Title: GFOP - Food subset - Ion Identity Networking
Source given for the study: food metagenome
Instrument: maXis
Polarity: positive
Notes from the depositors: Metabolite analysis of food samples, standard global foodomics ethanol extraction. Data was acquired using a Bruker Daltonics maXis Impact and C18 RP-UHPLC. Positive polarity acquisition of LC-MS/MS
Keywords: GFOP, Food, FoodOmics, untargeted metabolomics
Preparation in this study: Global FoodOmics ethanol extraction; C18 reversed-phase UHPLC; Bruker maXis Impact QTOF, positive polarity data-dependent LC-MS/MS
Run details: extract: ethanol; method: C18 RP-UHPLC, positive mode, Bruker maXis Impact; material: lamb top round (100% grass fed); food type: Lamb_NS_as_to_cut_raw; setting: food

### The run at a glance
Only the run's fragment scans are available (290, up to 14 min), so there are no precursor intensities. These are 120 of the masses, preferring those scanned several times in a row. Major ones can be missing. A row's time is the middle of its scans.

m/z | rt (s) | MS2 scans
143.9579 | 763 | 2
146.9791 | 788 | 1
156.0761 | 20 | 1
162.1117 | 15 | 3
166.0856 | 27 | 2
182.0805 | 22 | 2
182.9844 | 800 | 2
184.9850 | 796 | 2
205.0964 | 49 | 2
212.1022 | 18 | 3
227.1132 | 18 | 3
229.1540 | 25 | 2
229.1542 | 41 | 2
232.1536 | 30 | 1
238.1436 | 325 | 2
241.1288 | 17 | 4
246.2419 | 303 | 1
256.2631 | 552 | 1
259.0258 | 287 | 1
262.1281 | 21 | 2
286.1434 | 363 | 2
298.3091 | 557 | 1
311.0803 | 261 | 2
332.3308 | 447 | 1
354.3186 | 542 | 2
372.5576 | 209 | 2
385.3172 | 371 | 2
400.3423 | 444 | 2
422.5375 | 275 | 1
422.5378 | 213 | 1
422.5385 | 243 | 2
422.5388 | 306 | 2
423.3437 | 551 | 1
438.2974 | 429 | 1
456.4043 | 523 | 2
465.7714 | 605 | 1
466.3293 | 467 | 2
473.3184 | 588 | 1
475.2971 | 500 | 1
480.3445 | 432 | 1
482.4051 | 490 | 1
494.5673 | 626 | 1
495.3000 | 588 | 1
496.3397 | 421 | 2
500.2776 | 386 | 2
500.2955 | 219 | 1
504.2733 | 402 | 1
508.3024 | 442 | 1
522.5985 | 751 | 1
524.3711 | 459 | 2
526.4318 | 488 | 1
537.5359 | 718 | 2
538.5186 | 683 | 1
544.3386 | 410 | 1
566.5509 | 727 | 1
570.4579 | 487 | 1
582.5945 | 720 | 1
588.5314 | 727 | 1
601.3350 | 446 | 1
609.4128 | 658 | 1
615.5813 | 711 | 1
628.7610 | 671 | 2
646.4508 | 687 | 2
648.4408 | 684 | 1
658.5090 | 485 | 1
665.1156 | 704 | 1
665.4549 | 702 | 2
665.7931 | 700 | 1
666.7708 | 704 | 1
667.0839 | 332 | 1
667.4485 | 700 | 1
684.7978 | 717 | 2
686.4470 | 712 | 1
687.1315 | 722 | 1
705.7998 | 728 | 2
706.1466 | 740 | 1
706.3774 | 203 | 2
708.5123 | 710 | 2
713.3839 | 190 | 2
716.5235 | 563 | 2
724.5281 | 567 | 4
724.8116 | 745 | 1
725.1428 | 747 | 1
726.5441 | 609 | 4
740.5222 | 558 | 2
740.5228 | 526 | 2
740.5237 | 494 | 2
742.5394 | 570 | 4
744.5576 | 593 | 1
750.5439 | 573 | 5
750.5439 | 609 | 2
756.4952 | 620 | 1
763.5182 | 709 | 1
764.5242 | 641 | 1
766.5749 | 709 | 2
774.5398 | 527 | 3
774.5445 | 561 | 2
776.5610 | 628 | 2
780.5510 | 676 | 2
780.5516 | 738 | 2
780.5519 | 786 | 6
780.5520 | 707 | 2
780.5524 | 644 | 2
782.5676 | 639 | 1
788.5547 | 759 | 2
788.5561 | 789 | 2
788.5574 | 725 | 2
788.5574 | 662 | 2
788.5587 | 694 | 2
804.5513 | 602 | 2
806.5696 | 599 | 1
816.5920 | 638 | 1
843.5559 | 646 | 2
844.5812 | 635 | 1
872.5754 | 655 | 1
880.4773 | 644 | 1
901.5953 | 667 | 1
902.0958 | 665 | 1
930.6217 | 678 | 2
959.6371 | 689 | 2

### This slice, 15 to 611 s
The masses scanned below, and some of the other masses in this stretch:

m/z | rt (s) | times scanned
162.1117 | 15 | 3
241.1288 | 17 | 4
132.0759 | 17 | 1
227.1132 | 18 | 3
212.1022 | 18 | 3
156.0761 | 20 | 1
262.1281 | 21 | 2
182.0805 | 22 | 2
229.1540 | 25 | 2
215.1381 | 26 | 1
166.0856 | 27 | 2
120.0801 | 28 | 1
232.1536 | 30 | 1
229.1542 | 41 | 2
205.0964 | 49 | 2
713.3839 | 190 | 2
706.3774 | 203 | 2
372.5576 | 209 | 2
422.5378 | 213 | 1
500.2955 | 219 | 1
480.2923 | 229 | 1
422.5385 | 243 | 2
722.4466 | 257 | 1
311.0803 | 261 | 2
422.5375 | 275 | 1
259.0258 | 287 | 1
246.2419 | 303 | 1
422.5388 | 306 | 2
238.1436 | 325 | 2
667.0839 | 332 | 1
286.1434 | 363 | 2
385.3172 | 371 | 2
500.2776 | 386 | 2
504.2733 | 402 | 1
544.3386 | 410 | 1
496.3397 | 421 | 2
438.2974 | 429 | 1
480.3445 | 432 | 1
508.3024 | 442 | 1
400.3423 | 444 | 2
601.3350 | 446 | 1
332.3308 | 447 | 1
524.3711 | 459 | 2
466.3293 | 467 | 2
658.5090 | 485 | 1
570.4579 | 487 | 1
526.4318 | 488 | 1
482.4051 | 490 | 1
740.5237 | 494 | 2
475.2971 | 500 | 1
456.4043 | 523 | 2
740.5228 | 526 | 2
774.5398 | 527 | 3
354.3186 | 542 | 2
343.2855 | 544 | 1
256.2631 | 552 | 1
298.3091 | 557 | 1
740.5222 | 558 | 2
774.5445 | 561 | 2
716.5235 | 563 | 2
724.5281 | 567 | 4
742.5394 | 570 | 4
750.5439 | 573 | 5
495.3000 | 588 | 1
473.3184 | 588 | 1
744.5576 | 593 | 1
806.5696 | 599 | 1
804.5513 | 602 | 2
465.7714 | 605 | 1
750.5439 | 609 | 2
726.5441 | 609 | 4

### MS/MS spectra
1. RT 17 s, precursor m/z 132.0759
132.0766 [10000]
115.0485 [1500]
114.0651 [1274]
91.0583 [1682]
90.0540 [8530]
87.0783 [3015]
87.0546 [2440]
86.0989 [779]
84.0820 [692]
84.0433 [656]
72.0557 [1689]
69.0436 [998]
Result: Assigned ions: 90.0540 C3H8NO2+, 87.0546 C3H7N2O+. C4H9N3O2, [M+H]+: Creatine or an isomer (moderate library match). CN(CC(=O)O)C(=N)N. Compound class: Organic acids and derivatives > Carboxylic acids and derivatives.

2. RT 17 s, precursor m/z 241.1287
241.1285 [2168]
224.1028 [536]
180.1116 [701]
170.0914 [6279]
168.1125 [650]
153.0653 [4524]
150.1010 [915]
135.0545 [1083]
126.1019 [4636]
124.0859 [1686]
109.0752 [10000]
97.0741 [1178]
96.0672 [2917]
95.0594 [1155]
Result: Fragment formulas: 170.0914 C7H12N3O2+, 153.0653 C7H9N2O2+, 126.1019 C6H12N3+, 124.0859 C6H10N3+, 109.0752 C6H9N2+, 97.0741 C5H9N2+. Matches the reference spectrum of Anserine. Formula C10H16N4O3, ion [M+H]+, structure Cn1cncc1CC(N=C(O)CCN)C(=O)O. Belongs to Peptidomimetics.

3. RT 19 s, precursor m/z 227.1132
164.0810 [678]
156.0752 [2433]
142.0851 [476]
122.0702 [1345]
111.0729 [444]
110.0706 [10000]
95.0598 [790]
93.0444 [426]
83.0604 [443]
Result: Marker ions: 110.0706 histidine immonium. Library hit: Carnosine; C9H14N4O3; [M+H]+; NCCC(O)=NC(Cc1cnc[nH]1)C(=O)O. (Organic acids and derivatives > Peptidomimetics)

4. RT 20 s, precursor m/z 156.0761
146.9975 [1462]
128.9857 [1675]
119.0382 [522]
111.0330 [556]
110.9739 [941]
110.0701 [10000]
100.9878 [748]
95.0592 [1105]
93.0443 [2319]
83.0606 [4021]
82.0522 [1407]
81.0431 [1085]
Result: Fragment formulas: 110.0701 C5H8N3+, 95.0592 C5H7N2+, 93.0443 C5H5N2+, 83.0606 C4H7N2+, 81.0431 C4H5N2+. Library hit: histidine; C6H9N3O2; [M+H]+; c1nc[nH]c1CC(N)C(=O)O. Belongs to Carboxylic acids and derivatives.

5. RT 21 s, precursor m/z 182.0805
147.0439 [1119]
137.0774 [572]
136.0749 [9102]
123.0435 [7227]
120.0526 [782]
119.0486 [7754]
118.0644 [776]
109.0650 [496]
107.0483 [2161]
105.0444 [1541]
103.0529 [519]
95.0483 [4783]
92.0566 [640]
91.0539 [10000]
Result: Peaks explained: 136.0749 C8H10NO+, 123.0435 C7H7O2+, 119.0486 C8H7O+, 91.0539 C7H7+. Neutral formula C9H11NO3 ([M+H]+); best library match Tyrosine, SMILES NC(Cc1ccc(O)cc1)C(=O)O. (Carboxylic acids and derivatives)

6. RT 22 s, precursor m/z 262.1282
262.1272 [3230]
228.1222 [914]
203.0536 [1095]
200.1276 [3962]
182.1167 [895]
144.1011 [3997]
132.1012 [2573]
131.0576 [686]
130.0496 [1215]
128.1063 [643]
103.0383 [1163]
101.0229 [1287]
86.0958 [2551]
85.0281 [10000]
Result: Fragment formulas: 144.1011 C7H14NO2+, 85.0281 C4H5O2+. Level 3: CAR 4:1;O2 | C11H19NO6 | [M+H]+.

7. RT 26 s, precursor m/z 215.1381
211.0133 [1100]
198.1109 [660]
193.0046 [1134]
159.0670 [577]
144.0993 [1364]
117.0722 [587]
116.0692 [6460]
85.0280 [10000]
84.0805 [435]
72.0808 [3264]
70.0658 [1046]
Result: Fragments: 198.1109 C10H16NO3+, 116.0692 C5H10NO2+, 85.0280 C4H5O2+, 84.0805 C5H10N+, 72.0808 C4H10N+, 70.0658 C4H8N+. Ion C10H19N2O3+, likely [M+H]+ of C10H18N2O3; structure open. Class: Carboxylic acids and derivatives.

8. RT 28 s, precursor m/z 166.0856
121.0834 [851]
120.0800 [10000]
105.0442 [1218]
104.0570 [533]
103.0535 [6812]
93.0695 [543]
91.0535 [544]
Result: The precursor loses CH2O2 (formic acid (or H2O + CO)) to 120.0800. Marker ions: 120.0800 phenylalanine immonium. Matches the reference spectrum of Phenylalanine. Formula C9H11NO2, ion [M+H]+, structure NC(Cc1ccccc1)C(=O)O. (Organic acids and derivatives > Carboxylic acids and derivatives)

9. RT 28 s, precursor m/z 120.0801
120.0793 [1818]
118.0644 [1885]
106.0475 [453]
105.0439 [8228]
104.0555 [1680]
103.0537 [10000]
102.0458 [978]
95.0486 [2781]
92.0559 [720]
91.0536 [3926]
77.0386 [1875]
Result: Assigned ions: 103.0537 C8H7+, 91.0536 C7H7+, 77.0386 C6H5+. The ion is C8H10N+. Possibly formed in the source.

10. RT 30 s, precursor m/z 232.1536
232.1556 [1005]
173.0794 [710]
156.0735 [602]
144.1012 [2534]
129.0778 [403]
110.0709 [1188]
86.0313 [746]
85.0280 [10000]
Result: Assigned product ions: 173.0794 C8H13O4+, 144.1012 C7H14NO2+, 85.0280 C4H5O2+. Fragments are those of a acylcarnitine. Mass fits CAR 4:0, C11H21NO4, as [M+H]+.

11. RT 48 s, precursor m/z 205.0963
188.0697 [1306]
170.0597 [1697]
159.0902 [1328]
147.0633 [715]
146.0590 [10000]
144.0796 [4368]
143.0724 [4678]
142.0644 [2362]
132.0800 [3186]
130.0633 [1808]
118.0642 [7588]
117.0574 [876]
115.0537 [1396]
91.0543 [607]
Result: Fragments: 146.0590 C9H8NO+, 144.0796 C10H10N+, 132.0800 C9H10N+, 118.0642 C8H8N+. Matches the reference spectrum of Tryptophan. Formula C11H12N2O2, ion [M+H]+, structure O=C(O)C(N)Cc1c[nH]c2ccccc12. Class: Organoheterocyclic compounds > Indoles and derivatives.

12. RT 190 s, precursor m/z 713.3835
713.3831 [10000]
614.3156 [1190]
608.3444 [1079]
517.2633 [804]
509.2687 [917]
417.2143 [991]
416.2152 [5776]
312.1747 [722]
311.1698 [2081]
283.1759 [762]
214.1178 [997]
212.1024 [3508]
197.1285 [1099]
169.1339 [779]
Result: Peaks explained: 614.3156 C26H44N7O10+, 212.1024 C9H14N3O3+. Ion C31H53N8O11+, likely [M+H]+ of C31H52N8O11; structure open. Class: Peptidomimetics.
Possible structures for C31H52N8O11 [M+H]+ (probability): CC(C)C(N)C(=O)N1CCCC1C(=O)NC(C(=O)N1CCCC1C(=O)NC(CC(N)=O)C(=O)NC(C(=O)NC(CO)C(=O)O)C(C)C)C(C)O (in silico) (0.15) | other (0.85)

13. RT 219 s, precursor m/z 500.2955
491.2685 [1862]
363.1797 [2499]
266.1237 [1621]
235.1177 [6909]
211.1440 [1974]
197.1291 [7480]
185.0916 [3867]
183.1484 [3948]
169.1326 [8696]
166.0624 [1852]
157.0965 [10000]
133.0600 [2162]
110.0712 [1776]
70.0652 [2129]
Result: Small ions: 70.0652 C4H8N+. Often a marker: 70.0652 (proline immonium); isomers are possible. No formula scored well. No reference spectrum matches.

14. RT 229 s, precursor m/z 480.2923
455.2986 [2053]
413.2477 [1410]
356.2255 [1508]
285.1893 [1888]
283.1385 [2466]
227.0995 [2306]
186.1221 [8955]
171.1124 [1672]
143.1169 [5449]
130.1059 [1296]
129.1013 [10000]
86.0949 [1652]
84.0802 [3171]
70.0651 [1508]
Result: Small ions: 86.0949 C5H12N+, 84.0802 C5H10N+, 70.0651 C4H8N+. Often a marker: 86.0949 (leucine or isoleucine immonium), 84.0802 (lysine or pipecolate immonium), 70.0651 (proline immonium); isomers are possible. No formula scored well. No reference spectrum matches.

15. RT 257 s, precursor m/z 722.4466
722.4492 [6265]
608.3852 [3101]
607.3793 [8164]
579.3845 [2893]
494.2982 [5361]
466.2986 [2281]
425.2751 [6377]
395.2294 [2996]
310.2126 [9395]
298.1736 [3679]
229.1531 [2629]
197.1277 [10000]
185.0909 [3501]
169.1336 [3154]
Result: Small ions: 169.1336 C9H17N2O+. No formula scored well. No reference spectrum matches.

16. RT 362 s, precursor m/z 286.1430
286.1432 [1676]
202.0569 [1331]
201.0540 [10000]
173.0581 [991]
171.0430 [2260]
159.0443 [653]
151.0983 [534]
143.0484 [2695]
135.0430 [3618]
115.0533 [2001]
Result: The precursor loses C5H11N (piperidine) to 201.0540. Neutral formula C17H19NO3 ([M+H]+); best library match Piperine, SMILES O=C(C=CC=Cc1ccc2c(c1)OCO2)N1CCCCC1. Class: Alkaloids and derivatives.

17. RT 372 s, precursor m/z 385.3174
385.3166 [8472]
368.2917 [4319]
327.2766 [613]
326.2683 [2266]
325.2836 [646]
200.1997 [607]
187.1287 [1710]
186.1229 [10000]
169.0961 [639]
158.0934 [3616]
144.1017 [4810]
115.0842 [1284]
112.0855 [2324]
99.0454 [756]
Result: Fragments: 186.1229 C8H16N3O2+, 144.1017 C7H14NO2+. [M+H]+ of C20H40N4O3; probably Ethyl lauroyl arginate, CCCCCCCCCCCC(=O)NC(CCCN=C(N)N)C(=O)OCC or a near isomer. Class: Carboxylic acids and derivatives.

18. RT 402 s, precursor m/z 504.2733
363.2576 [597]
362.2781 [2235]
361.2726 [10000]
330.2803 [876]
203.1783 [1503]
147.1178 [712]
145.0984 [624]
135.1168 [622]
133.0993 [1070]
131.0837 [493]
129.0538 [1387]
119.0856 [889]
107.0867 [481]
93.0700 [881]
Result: Small ions: 135.1168 C10H15+, 119.0856 C9H11+, 93.0700 C7H9+. No formula scored well. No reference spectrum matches.

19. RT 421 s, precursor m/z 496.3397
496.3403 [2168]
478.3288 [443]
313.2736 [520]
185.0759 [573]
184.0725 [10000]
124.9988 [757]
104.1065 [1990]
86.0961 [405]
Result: Peaks explained: 478.3288 C24H49NO6P+, 313.2736 C19H37O3+, 184.0725 C5H15NO4P+, 124.9988 C2H6O4P+, 104.1065 C5H14NO+, 86.0961 C5H12N+. lysophosphatidylcholine; LPC 16:0; C24H50NO7P; [M+H]+.

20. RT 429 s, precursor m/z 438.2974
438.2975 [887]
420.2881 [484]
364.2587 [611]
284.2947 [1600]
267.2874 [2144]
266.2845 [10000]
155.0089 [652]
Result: Fragment formulas: 284.2947 C18H38NO+, 266.2845 C18H36N+, 155.0089 C3H8O5P+. Lipid LPE O-16:1 (C21H44NO6P, [M+H]+), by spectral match. (ether lysophosphatidylethanolamine)

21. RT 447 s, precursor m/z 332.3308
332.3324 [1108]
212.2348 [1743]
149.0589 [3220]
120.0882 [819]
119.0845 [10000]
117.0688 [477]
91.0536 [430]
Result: [M]+ of C23H42N; probably dodecyl-[(4-ethylphenyl)methyl]-dimethylazanium, CCCCCCCCCCCC[N+](C)(C)Cc1ccc(CC)cc1 or a near isomer. Class: Benzene and substituted derivatives.

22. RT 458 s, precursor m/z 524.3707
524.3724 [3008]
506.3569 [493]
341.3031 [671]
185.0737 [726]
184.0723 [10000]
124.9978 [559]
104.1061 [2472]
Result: Fragments: 341.3031 C21H41O3+, 184.0723 C5H15NO4P+, 104.1061 C5H14NO+. Lipid: LPC 18:0 (C26H54NO7P, [M+H]+).

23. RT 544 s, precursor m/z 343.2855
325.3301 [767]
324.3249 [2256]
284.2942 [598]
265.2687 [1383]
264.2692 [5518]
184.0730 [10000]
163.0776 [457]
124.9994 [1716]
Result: Ranked ion formulas (unconfirmed): C21H35N4+, score 0.09. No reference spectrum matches.

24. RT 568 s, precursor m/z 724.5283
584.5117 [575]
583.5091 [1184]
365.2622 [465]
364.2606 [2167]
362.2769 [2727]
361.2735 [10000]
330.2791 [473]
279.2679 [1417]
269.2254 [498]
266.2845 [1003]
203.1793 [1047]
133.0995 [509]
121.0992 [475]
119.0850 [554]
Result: Neutral losses: C2H8NO4P to 583.5091. Peaks explained: 583.5091 C39H67O3+, 361.2735 C23H37O3+, 279.2679 C19H35O+. Tentatively the lipid PE O-36:5 (C41H74NO7P, [M+H]+).

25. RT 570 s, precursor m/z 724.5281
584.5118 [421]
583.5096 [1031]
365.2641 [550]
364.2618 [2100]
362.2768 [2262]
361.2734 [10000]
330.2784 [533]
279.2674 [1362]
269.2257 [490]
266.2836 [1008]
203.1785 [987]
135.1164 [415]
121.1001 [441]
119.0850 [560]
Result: Neutral losses: C2H8NO4P to 583.5096. Peaks explained: 361.2734 C23H37O3+, 279.2674 C19H35O+. Tentatively the lipid PE O-36:5 (C41H74NO7P, [M+H]+).

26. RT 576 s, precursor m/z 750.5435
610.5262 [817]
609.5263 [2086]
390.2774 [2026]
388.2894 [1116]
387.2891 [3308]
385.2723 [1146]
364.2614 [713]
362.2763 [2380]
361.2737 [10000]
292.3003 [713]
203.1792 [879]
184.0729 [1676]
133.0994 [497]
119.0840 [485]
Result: Fragments: 610.5262 C37H73NO3P+, 609.5263 C41H69O3+, 387.2891 C25H39O3+, 361.2737 C23H37O3+, 203.1792 C15H23+, 184.0729 C5H15NO4P+. The ion is C43H77NO7P+. Class: Glycerophospholipids.

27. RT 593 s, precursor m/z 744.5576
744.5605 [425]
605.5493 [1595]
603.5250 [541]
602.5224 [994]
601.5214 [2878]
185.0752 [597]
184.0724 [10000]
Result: The ion is C41H79NO8P+. Class: Glycerophospholipids. This scan alone may not settle the call.

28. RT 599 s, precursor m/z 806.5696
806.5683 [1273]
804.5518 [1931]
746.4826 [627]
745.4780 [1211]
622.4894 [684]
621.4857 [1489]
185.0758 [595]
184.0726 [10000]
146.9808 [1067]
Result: Ion C46H81NO8P+, likely [M+H]+ of C46H80NO8P; structure open. Class: Glycerophospholipids.

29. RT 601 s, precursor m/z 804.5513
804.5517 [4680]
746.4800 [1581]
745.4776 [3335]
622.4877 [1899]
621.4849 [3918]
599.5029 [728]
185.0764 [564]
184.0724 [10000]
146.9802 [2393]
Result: Fragments: 745.4776 C41H71NaO8P+, 146.9802 C2H5NaO4P+. The ion is C44H80NNaO8P+. Class: Glycerophospholipids.

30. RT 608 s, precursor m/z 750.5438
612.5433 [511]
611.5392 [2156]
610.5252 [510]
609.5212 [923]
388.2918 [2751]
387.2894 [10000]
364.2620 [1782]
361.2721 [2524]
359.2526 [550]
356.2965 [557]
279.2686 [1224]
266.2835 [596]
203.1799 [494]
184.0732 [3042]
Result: Assigned product ions: 611.5392 C41H71O3+, 387.2894 C25H39O3+, 361.2721 C23H37O3+, 279.2686 C19H35O+. The ion is C43H77NO7P+. Class: Glycerophospholipids.

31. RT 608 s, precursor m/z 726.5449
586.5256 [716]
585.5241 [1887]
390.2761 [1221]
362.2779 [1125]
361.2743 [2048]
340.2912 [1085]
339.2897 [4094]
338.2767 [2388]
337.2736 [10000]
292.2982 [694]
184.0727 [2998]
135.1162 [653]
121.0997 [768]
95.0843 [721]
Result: Fragments: 585.5241 C39H69O3+, 362.2779 C19H41NO3P+, 337.2736 C21H37O3+, 184.0727 C5H15NO4P+. The ion is C41H77NO7P+. Class: Glycerophospholipids.

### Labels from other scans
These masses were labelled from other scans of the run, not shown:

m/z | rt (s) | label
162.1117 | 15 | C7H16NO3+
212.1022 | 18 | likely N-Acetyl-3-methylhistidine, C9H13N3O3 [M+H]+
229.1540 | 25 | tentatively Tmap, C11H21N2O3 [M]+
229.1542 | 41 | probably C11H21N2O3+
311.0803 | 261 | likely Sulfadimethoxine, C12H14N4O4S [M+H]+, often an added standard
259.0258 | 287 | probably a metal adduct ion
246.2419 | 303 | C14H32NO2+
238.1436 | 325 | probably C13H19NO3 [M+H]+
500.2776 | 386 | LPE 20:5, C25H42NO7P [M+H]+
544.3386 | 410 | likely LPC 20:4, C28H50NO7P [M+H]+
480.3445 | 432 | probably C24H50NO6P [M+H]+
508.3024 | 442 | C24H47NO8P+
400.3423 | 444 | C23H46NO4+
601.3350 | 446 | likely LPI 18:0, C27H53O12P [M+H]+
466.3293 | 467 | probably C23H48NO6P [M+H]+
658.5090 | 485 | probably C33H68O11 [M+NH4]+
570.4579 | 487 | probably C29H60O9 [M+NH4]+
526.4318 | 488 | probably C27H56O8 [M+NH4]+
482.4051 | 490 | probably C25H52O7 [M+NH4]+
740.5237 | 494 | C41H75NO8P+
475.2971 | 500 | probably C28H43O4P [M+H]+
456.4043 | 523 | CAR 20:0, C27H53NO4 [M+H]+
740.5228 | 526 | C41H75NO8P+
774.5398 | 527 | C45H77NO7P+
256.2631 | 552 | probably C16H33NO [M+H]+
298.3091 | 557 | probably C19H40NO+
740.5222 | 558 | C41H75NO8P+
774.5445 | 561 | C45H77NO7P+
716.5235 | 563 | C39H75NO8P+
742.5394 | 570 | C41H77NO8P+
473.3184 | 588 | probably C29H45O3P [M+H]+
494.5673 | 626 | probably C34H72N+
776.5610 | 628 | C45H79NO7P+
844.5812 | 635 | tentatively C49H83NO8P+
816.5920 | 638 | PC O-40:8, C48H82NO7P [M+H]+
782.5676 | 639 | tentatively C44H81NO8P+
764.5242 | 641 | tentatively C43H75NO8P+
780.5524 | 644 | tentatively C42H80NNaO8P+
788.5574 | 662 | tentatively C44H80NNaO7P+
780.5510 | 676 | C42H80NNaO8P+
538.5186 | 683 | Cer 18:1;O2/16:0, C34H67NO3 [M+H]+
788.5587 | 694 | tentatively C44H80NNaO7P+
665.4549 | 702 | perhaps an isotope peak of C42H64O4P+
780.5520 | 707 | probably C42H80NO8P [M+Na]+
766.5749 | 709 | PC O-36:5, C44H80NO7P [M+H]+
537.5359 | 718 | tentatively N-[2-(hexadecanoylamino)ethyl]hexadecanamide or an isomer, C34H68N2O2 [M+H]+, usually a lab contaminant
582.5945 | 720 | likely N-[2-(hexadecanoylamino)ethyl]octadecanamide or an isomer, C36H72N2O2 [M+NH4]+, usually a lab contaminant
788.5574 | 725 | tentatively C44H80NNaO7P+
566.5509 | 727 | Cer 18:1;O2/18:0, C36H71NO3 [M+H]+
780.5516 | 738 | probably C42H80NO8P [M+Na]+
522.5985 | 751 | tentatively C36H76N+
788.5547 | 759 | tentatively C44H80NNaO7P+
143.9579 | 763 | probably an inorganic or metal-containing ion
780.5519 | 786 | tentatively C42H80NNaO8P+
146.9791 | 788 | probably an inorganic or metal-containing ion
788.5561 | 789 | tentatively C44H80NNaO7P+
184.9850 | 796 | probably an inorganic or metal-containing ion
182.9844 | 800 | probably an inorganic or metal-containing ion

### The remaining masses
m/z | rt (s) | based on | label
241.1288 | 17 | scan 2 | putatively Anserine, C10H16N4O3 [M+H]+
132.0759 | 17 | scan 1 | tentatively Creatine or an isomer, C4H9N3O2 [M+H]+
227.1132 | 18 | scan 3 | putatively Carnosine, C9H14N4O3 [M+H]+
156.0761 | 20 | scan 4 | putatively histidine, C6H9N3O2 [M+H]+
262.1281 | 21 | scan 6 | CAR 4:1;O2, C11H19NO6 [M+H]+
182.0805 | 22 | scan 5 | putatively Tyrosine, C9H11NO3 [M+H]+
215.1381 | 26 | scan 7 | probably C10H18N2O3 [M+H]+
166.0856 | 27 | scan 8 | putatively Phenylalanine, C9H11NO2 [M+H]+
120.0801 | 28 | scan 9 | C8H10N+
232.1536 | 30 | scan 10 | CAR 4:0, C11H21NO4 [M+H]+
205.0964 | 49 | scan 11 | putatively Tryptophan, C11H12N2O2 [M+H]+
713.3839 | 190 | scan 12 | probably C31H52N8O11 [M+H]+
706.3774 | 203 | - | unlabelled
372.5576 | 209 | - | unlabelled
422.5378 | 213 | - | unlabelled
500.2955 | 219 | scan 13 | unlabelled
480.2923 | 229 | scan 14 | unlabelled
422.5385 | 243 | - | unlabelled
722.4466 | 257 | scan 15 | unlabelled
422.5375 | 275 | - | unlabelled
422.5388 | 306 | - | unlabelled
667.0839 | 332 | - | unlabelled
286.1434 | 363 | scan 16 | putatively Piperine, C17H19NO3 [M+H]+
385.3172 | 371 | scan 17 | likely Ethyl lauroyl arginate or an isomer, C20H40N4O3 [M+H]+
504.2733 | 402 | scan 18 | unlabelled
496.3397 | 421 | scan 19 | LPC 16:0, C24H50NO7P [M+H]+
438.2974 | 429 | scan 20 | putatively LPE O-16:1, C21H44NO6P [M+H]+
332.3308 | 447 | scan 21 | likely dodecyl-[(4-ethylphenyl)methyl]-dimethylazanium or an isomer, C23H42N [M]+, usually a lab contaminant
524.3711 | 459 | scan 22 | LPC 18:0, C26H54NO7P [M+H]+
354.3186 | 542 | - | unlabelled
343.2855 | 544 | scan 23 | unlabelled
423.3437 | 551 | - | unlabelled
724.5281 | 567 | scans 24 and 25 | tentatively PE O-36:5, C41H74NO7P [M+H]+
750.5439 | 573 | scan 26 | C43H77NO7P+
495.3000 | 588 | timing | probably [M+Na]+ of the molecule that gives 473.3184 (C29H45O3P)
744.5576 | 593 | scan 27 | probably C41H79NO8P+
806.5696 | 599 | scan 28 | probably C46H80NO8P [M+H]+
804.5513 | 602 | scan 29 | C44H80NNaO8P+
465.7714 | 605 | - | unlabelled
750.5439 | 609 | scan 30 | C43H77NO7P+
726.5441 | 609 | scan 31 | C41H77NO7P+
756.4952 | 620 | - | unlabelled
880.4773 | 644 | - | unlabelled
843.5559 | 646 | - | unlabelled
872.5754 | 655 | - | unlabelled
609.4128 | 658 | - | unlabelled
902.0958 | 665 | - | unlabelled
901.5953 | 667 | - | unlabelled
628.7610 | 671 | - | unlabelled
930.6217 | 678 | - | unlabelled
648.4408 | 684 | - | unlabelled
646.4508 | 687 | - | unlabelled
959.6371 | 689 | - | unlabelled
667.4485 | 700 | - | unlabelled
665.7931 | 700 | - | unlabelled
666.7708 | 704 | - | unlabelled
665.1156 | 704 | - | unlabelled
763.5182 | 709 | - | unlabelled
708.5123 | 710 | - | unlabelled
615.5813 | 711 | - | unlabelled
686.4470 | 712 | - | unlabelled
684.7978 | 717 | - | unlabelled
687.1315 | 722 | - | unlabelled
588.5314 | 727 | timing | probably [M+Na]+ of the molecule that gives 566.5509 (Cer 18:1;O2/18:0)
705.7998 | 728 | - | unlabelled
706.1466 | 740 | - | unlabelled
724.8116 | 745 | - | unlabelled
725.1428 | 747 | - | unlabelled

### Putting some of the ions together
- At 588 s, 2 masses probably come from one molecule, C29H45O3P: 473.3184 [M+H]+ and 495.3000 [M+Na]+.
- At 727 s, 2 masses probably come from one molecule, Cer 18:1;O2/18:0 (C36H71NO3): 566.5509 [M+H]+ and 588.5314 [M+Na]+.